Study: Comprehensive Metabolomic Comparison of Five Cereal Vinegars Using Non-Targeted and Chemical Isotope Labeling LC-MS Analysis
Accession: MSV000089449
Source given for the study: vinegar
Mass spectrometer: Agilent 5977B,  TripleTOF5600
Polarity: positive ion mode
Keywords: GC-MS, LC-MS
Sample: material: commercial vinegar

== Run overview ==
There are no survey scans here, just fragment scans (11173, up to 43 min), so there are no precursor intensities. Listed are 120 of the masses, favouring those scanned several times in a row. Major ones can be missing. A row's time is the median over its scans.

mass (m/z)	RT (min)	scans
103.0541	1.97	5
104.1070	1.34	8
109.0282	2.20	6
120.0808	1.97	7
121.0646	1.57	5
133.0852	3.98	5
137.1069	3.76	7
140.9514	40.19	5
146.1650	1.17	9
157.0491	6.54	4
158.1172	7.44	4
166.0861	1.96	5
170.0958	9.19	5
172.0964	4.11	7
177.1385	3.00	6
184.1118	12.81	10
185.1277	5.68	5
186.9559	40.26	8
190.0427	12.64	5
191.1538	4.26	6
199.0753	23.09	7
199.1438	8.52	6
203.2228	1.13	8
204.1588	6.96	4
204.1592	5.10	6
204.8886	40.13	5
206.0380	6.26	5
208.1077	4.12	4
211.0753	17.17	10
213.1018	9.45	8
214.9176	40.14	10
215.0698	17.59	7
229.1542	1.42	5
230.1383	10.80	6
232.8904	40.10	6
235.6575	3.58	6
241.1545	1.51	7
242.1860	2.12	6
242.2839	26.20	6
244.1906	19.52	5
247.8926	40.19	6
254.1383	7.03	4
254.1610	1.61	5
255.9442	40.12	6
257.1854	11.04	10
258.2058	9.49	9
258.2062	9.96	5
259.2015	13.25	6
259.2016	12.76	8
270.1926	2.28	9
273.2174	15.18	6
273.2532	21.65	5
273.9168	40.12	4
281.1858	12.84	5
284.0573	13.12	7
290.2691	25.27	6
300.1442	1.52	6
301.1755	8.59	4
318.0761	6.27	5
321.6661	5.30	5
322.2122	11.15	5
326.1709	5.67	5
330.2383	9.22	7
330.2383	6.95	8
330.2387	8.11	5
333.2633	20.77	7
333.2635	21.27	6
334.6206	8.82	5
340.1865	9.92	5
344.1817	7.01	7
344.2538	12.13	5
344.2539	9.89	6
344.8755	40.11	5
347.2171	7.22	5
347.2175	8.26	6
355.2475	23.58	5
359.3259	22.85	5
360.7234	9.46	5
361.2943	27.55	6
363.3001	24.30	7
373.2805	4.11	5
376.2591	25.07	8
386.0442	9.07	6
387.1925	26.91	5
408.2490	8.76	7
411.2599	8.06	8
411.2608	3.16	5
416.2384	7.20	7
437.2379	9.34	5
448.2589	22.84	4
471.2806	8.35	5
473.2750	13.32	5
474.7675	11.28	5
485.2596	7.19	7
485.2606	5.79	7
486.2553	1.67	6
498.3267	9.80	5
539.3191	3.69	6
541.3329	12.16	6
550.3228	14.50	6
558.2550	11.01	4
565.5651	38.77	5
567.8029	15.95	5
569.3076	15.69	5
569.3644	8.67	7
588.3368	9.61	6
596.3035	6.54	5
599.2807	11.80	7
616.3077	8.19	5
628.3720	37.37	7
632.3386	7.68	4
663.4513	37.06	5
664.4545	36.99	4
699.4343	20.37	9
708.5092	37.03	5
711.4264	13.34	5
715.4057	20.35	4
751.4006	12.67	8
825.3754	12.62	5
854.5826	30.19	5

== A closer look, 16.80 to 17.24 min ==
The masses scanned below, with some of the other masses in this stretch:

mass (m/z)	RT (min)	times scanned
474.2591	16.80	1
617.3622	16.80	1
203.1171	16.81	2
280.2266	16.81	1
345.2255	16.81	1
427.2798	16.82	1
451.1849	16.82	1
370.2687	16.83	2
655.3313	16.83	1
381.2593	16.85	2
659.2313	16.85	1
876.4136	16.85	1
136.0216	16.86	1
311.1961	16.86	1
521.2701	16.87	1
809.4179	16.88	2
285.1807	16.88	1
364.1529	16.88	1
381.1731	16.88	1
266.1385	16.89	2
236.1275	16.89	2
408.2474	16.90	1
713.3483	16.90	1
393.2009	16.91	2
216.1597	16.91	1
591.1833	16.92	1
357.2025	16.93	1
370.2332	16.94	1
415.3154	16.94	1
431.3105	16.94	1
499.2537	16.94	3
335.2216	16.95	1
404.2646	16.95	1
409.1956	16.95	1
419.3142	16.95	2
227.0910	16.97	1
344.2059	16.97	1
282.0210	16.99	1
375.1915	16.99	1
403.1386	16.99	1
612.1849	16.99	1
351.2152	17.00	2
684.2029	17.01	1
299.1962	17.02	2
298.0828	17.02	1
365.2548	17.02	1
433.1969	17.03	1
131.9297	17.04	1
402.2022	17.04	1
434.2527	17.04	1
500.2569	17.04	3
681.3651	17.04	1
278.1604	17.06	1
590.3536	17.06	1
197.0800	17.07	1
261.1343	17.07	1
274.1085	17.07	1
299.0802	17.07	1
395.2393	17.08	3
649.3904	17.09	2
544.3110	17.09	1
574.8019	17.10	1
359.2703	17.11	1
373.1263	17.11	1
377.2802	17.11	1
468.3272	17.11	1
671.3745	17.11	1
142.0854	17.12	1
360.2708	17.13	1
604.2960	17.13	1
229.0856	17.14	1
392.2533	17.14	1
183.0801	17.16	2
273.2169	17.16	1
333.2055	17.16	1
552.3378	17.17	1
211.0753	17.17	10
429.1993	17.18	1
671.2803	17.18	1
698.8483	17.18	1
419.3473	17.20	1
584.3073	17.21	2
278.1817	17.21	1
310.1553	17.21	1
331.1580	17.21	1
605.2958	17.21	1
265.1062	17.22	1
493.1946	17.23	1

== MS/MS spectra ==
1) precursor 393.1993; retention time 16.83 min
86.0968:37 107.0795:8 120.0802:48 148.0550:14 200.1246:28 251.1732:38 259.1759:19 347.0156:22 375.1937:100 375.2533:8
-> Low-mass fragments fit 86.0968 C5H12N+. Possible markers: 86.0968 (leucine or isoleucine immonium).

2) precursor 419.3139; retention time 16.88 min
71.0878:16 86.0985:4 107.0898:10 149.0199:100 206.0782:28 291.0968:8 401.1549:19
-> Best ion formula, uncertain: C26H43O4+.

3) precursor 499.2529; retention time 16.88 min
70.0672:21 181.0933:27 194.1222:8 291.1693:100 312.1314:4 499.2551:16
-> C26H35N4O6+; most likely C26H34N4O6 as [M+H]+. No structure assigned.
Peaks: 499.2551: C26H35N4O6+ (precursor) | 291.1693: C16H23N2O3+ | 181.0933: C4H13N4O4+
Possible structures for C26H34N4O6 [M+H]+ (probability): CCOC(=O)C(Cc1ccccc1)NC(=O)C1CCCN1C(=O)C1CCCN1C(=O)C1CCC(=O)N1 (in silico) (0.10) | not listed (0.90)

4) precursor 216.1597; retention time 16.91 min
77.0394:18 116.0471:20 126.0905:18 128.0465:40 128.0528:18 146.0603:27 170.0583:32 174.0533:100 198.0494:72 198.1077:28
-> Best ion formula, uncertain: C11H22NO3+. Much of the strong signal is not assigned to this ion.

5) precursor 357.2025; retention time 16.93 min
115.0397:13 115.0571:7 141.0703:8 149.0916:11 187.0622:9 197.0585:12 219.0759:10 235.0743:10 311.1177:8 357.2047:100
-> Composition C20H30NaO4+; not identified further. This ion alone may not settle the call.

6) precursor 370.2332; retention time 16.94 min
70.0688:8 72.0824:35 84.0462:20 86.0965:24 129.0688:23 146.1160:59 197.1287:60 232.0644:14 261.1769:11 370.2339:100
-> Low-mass fragments fit 86.0965 C5H12N+. Possible markers: 86.0965 (leucine or isoleucine immonium).

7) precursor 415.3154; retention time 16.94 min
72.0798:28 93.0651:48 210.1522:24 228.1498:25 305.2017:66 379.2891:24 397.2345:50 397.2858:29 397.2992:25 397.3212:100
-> Low-mass fragments fit 72.0798 C4H10N+.

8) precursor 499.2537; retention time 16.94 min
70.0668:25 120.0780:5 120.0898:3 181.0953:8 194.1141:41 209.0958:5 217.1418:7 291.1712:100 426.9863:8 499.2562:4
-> C26H35N4O6+; most likely C26H34N4O6 as [M+H]+. No structure assigned.
Peaks: 499.2562: C26H35N4O6+ (precursor) | 291.1712: C16H23N2O3+ | 209.0958: C15H13O+ | 194.1141: C6H16N3O4+
Possible structures for C26H34N4O6 [M+H]+ (probability): CCOC(=O)C(Cc1ccccc1)NC(=O)C1CCCN1C(=O)C1CCCN1C(=O)C1CCC(=O)N1 (in silico) (0.10) | not listed (0.90)

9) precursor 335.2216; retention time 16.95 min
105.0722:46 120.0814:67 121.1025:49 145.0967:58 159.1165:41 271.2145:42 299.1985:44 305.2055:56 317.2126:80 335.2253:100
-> Precursor loses H2O to 317.2126. Low-mass fragments fit 159.1165 C12H15+, 145.0967 C6H13N2O2+, 121.1025 C9H13+, 120.0814 C8H10N+. Possible markers: 120.0814 (phenylalanine immonium).

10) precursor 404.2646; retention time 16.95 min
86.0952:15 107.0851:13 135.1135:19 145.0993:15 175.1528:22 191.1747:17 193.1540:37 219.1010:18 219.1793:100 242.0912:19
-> Low-mass fragments fit 107.0851 C8H11+.

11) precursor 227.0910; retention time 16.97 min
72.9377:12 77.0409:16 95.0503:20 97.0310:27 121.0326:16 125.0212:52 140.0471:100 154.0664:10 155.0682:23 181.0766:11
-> C11H15O5+; most likely C11H14O5 as [M+H]+. No structure assigned. Much of the strong signal is not assigned to this ion.

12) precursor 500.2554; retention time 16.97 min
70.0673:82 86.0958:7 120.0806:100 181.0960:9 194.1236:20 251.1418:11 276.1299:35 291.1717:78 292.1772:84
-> C26H35N4O6+; most likely C26H34N4O6 as [M+H]+. No structure assigned. What was isolated is the M+1 isotope of that ion.

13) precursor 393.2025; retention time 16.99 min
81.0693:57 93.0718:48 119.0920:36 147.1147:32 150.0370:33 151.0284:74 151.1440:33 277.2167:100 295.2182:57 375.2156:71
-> Unknown.

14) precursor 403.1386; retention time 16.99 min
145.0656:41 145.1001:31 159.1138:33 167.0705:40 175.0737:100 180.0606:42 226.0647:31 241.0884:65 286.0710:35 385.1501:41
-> Precursor loses C6H10O5 to 241.0884.

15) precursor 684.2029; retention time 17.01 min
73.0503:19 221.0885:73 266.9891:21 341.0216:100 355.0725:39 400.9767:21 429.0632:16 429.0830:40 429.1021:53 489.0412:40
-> Reads as siloxane background ion.

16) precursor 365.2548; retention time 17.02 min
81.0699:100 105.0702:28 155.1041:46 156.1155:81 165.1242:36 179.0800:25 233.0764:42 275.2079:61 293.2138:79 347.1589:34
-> Low-mass fragments fit 105.0702 C8H9+, 81.0699 C6H9+.

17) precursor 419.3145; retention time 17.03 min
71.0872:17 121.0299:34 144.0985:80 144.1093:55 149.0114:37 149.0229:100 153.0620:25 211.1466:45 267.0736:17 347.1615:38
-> Best ion formula, uncertain: C26H43O4+.

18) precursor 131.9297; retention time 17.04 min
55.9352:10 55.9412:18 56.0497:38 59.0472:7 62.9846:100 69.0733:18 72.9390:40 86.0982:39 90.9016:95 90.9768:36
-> Reads as inorganic or metal-containing ion.

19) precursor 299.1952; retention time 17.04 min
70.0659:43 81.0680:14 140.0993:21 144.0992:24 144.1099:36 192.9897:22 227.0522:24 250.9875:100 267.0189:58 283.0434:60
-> Low-mass fragments fit 70.0659 C4H8N+. Possible markers: 70.0659 (proline immonium).

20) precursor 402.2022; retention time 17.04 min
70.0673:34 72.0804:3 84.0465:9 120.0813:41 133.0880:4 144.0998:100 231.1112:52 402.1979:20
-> Low-mass fragments fit 120.0813 C8H10N+. Possible markers: 120.0813 (phenylalanine immonium).

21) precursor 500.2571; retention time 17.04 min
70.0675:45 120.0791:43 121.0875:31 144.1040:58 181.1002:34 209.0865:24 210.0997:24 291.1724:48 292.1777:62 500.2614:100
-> C26H35N4O6+; most likely C26H34N4O6 as [M+H]+. No structure assigned. What was isolated is the M+1 isotope of that ion.

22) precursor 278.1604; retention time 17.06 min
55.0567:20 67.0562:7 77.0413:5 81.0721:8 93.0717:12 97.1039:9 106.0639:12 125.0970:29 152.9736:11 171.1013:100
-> Low-mass fragments fit 125.0970 C8H13O+. Ranked ion formulas (unconfirmed): C12H24NO6+ 0.15.

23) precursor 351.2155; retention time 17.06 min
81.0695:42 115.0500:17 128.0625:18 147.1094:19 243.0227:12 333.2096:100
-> Low-mass fragments fit 115.0500 C4H7N2O2+, 81.0695 C6H9+.

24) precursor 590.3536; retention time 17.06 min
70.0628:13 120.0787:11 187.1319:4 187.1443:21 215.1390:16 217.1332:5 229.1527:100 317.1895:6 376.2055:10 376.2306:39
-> C30H48N5O7+; most likely C30H47N5O7 as [M+H]+. No structure assigned. Likely class: Polypeptides.
Peaks: 376.2055: C16H30N3O7+ | 317.1895: C23H25O+ | 217.1332: C13H17N2O+ | 215.1390: C10H19N2O3+ | 187.1443: C9H19N2O2+

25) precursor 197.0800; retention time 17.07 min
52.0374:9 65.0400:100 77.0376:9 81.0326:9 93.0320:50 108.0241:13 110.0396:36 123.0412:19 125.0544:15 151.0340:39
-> Best ion formula, uncertain: C10H13O4+. This spectrum alone may not be enough to confirm it.

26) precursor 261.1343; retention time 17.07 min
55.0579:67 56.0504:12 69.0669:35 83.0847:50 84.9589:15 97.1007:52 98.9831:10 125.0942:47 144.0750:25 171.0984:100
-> Low-mass fragments fit 97.1007 C7H13+, 83.0847 C6H11+, 56.0504 C3H6N+.

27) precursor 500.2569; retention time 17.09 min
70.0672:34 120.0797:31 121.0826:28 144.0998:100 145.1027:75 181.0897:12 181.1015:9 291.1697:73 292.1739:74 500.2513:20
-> C26H35N4O6+; most likely C26H34N4O6 as [M+H]+. No structure assigned. What was isolated is the M+1 isotope of that ion.

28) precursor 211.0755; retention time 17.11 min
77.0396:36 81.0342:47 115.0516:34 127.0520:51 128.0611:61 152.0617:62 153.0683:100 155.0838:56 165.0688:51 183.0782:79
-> Composition C14H11O2+; not identified further. This ion alone may not settle the call.

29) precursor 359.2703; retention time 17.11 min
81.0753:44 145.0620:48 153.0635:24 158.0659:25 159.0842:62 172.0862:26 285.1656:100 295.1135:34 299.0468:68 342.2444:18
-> Precursor loses NH3 to 342.2444.

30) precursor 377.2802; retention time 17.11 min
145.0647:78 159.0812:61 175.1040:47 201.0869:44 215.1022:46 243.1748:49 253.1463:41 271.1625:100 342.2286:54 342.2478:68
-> No confident match or formula.

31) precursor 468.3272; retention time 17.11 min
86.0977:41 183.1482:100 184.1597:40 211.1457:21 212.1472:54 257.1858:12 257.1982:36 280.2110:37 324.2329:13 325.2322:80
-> Low-mass fragments fit 86.0977 C5H12N+. Possible markers: 86.0977 (leucine or isoleucine immonium).

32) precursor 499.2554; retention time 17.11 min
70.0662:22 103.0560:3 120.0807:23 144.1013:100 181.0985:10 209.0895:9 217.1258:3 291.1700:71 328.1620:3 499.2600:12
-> C26H35N4O6+; most likely C26H34N4O6 as [M+H]+. No structure assigned.
Peaks: 499.2600: C26H35N4O6+ (precursor) | 291.1700: C16H23N2O3+ | 181.0985: C9H13N2O2+ | 144.1013: C7H14NO2+ | 120.0807: C8H10N+ | 70.0662: C4H8N+
Possible structures for C26H34N4O6 [M+H]+ (probability): CCOC(=O)C1CCCN1C(=O)C(Cc1ccccc1)NC(=O)C1CCCN1C(=O)C1CCC(=O)N1 (in silico) (0.13) | not listed (0.87)

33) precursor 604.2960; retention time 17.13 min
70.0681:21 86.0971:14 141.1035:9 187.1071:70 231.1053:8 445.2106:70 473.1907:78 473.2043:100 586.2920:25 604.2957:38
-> Low-mass fragments fit 141.1035 C7H13N2O+, 86.0971 C5H12N+.

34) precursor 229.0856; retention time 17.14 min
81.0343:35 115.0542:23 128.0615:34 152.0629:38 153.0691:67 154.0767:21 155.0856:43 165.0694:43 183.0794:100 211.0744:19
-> C14H13O3+; most likely C14H12O3 as [M+H]+. No structure assigned.
Peaks: 211.0744: C14H11O2+ (H2O lost) | 183.0794: C13H11O+ (CH2O2 lost) | 165.0694: C13H9+ (CH2O2 + H2O lost) | 155.0856: C12H11+ (C2H2O3 lost) | 154.0767: C12H10+• | 153.0691: C12H9+ (C2H4O3 lost) | 152.0629: C12H8+• | 128.0615: C10H8+• | 115.0542: C9H7+ | 81.0343: C5H5O+

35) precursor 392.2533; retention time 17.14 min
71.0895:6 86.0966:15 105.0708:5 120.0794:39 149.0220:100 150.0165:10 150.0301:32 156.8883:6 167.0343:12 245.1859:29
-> Best ion formula, uncertain: C21H34N3O4+. This spectrum alone may not be enough to confirm it.
Peaks: 245.1859: C12H25N2O3+ | 167.0343: C8H7O4+ | 150.0301: C6H4N3O2+ | 105.0708: C8H9+ | 86.0966: C5H12N+
Possible structures for C21H33N3O4 [M+H]+ (probability): CC(C)(C)C(=O)Nc1cc(NC(=O)C(C)(C)C)c(O)c(NC(=O)C(C)(C)C)c1 (in silico) (0.11) | not listed (0.89)

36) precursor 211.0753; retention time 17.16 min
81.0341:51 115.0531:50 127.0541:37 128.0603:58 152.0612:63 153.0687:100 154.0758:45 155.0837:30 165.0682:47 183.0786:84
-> Elutes with scan 34, and the two masses fit one molecule, C14H12O3, as [M+H]+ there and [M+H-H2O]+ here. So this ion is probably C14H11O2+.

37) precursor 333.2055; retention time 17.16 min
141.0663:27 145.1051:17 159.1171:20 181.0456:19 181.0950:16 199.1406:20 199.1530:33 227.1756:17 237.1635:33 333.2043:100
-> C20H29O4+; most likely C20H28O4 as [M+H]+. No structure assigned. Much of the strong signal is not assigned to this ion.

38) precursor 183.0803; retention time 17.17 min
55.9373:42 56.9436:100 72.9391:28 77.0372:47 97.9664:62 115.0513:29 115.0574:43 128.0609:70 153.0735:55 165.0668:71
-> Best ion formula, uncertain: C13H11O+. Much of the strong signal is not assigned to this ion.

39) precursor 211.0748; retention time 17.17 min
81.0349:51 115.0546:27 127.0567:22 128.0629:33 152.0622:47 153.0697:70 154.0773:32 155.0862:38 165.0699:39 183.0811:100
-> Appears at about the same time as scan 34, and the two masses fit one molecule, C14H12O3, as [M+H]+ there and [M+H-H2O]+ here. The ion is then C14H11O2+.
Peaks: 183.0811: C13H11O+ (CO lost) | 165.0699: C13H9+ (CH2O2 lost) | 155.0862: C12H11+ (C2O2 lost) | 154.0773: C12H10+• | 153.0697: C12H9+ (C2H2O2 lost) | 152.0622: C12H8+• | 128.0629: C10H8+• | 115.0546: C9H7+ (C5H4O2 lost)

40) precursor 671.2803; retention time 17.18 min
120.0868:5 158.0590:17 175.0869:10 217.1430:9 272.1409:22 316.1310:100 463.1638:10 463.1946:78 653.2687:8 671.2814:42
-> Unknown.

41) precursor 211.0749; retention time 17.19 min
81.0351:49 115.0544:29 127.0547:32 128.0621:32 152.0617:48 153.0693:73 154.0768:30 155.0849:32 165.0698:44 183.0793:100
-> Comes out with scan 34, and together they fit one molecule, C14H12O3, as [M+H]+ there and [M+H-H2O]+ here. The ion is then C14H11O2+.
Peaks: 165.0698: C13H9+ (CH2O2 lost) | 155.0849: C12H11+ (C2O2 lost) | 154.0768: C12H10+• | 153.0693: C12H9+ (C2H2O2 lost) | 152.0617: C12H8+• | 128.0621: C10H8+• | 127.0547: C10H7+ (C4H4O2 lost) | 115.0544: C9H7+ (C5H4O2 lost)

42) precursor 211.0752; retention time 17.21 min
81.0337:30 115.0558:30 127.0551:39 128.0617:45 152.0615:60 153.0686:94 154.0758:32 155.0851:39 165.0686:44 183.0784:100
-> Comes out with scan 34, and together they fit one molecule, C14H12O3, as [M+H]+ there and [M+H-H2O]+ here. The ion is then C14H11O2+.

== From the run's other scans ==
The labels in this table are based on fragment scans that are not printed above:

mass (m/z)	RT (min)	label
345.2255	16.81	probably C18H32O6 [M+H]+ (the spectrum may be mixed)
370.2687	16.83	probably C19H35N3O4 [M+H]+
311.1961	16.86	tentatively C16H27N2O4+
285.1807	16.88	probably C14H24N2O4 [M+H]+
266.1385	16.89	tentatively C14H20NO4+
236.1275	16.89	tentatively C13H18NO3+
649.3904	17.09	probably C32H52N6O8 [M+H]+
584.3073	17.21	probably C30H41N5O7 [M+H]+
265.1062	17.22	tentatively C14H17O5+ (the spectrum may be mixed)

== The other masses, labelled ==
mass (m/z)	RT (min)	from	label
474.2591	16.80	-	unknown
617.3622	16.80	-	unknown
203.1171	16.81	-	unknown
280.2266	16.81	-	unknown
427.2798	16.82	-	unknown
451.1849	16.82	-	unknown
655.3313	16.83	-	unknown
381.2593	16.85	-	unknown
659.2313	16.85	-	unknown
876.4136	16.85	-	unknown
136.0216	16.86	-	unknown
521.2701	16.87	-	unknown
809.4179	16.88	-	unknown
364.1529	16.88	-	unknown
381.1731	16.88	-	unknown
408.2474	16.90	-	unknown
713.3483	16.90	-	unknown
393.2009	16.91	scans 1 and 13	unknown
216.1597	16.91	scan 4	tentatively C11H22NO3+ (the spectrum may be mixed)
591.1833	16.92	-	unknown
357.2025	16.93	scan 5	probably C20H30NaO4+
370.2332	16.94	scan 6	unknown
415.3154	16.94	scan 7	unknown
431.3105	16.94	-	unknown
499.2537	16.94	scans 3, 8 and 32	probably C26H34N4O6 [M+H]+
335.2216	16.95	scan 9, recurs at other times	unknown (perhaps background, or a peak's tail)
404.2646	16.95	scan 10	unknown
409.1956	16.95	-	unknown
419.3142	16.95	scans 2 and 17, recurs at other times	tentatively C26H43O4+ (perhaps background, or a peak's tail)
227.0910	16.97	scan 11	probably C11H14O5 [M+H]+ (the spectrum may be mixed)
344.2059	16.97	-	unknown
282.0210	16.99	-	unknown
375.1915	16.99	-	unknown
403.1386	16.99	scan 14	unknown
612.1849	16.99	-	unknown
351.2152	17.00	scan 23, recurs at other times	unknown (perhaps background, or a peak's tail)
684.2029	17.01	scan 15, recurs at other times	probably a siloxane background ion (perhaps background, or a peak's tail)
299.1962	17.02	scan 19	unknown
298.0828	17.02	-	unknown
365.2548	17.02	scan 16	unknown
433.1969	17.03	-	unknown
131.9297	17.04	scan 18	probably an inorganic or metal-containing ion
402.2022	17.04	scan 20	unknown
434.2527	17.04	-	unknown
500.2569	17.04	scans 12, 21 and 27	perhaps an isotope peak of C26H35N4O6+
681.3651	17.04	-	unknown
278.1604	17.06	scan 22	unknown
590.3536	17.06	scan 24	probably C30H47N5O7 [M+H]+
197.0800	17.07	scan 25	tentatively C10H13O4+
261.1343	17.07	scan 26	unknown
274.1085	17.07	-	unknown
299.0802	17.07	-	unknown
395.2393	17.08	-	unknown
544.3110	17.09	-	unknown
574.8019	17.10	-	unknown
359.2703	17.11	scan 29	unknown
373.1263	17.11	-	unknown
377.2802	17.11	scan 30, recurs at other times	unknown (perhaps background, or a peak's tail)
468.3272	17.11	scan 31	unknown
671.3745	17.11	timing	probably [M+Na]+ of the molecule that gives 649.3904 (C32H52N6O8)
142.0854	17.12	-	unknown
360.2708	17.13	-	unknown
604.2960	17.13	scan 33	unknown
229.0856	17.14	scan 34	probably C14H12O3 [M+H]+
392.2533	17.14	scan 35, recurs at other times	tentatively C21H34N3O4+ (perhaps background, or a peak's tail)
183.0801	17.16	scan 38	tentatively C13H11O+ (the spectrum may be mixed)
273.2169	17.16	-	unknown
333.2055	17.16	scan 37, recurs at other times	probably C20H28O4 [M+H]+ (the spectrum may be mixed) (perhaps background, or a peak's tail)
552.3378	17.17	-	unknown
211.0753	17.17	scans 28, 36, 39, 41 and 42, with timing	probably [M+H-H2O]+ of the molecule that gives 229.0856 (C14H12O3)
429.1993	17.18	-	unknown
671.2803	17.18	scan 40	unknown
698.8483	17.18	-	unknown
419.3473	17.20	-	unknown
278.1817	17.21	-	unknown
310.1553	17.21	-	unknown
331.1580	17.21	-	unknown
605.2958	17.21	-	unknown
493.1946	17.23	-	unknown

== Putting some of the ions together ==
- At 17.09 min, 2 masses probably come from one molecule, C32H52N6O8: 649.3904 [M+H]+ and 671.3745 [M+Na]+.
- At 17.14 min, 2 masses probably come from one molecule, C14H12O3: 229.0856 [M+H]+ and 211.0753 [M+H-H2O]+.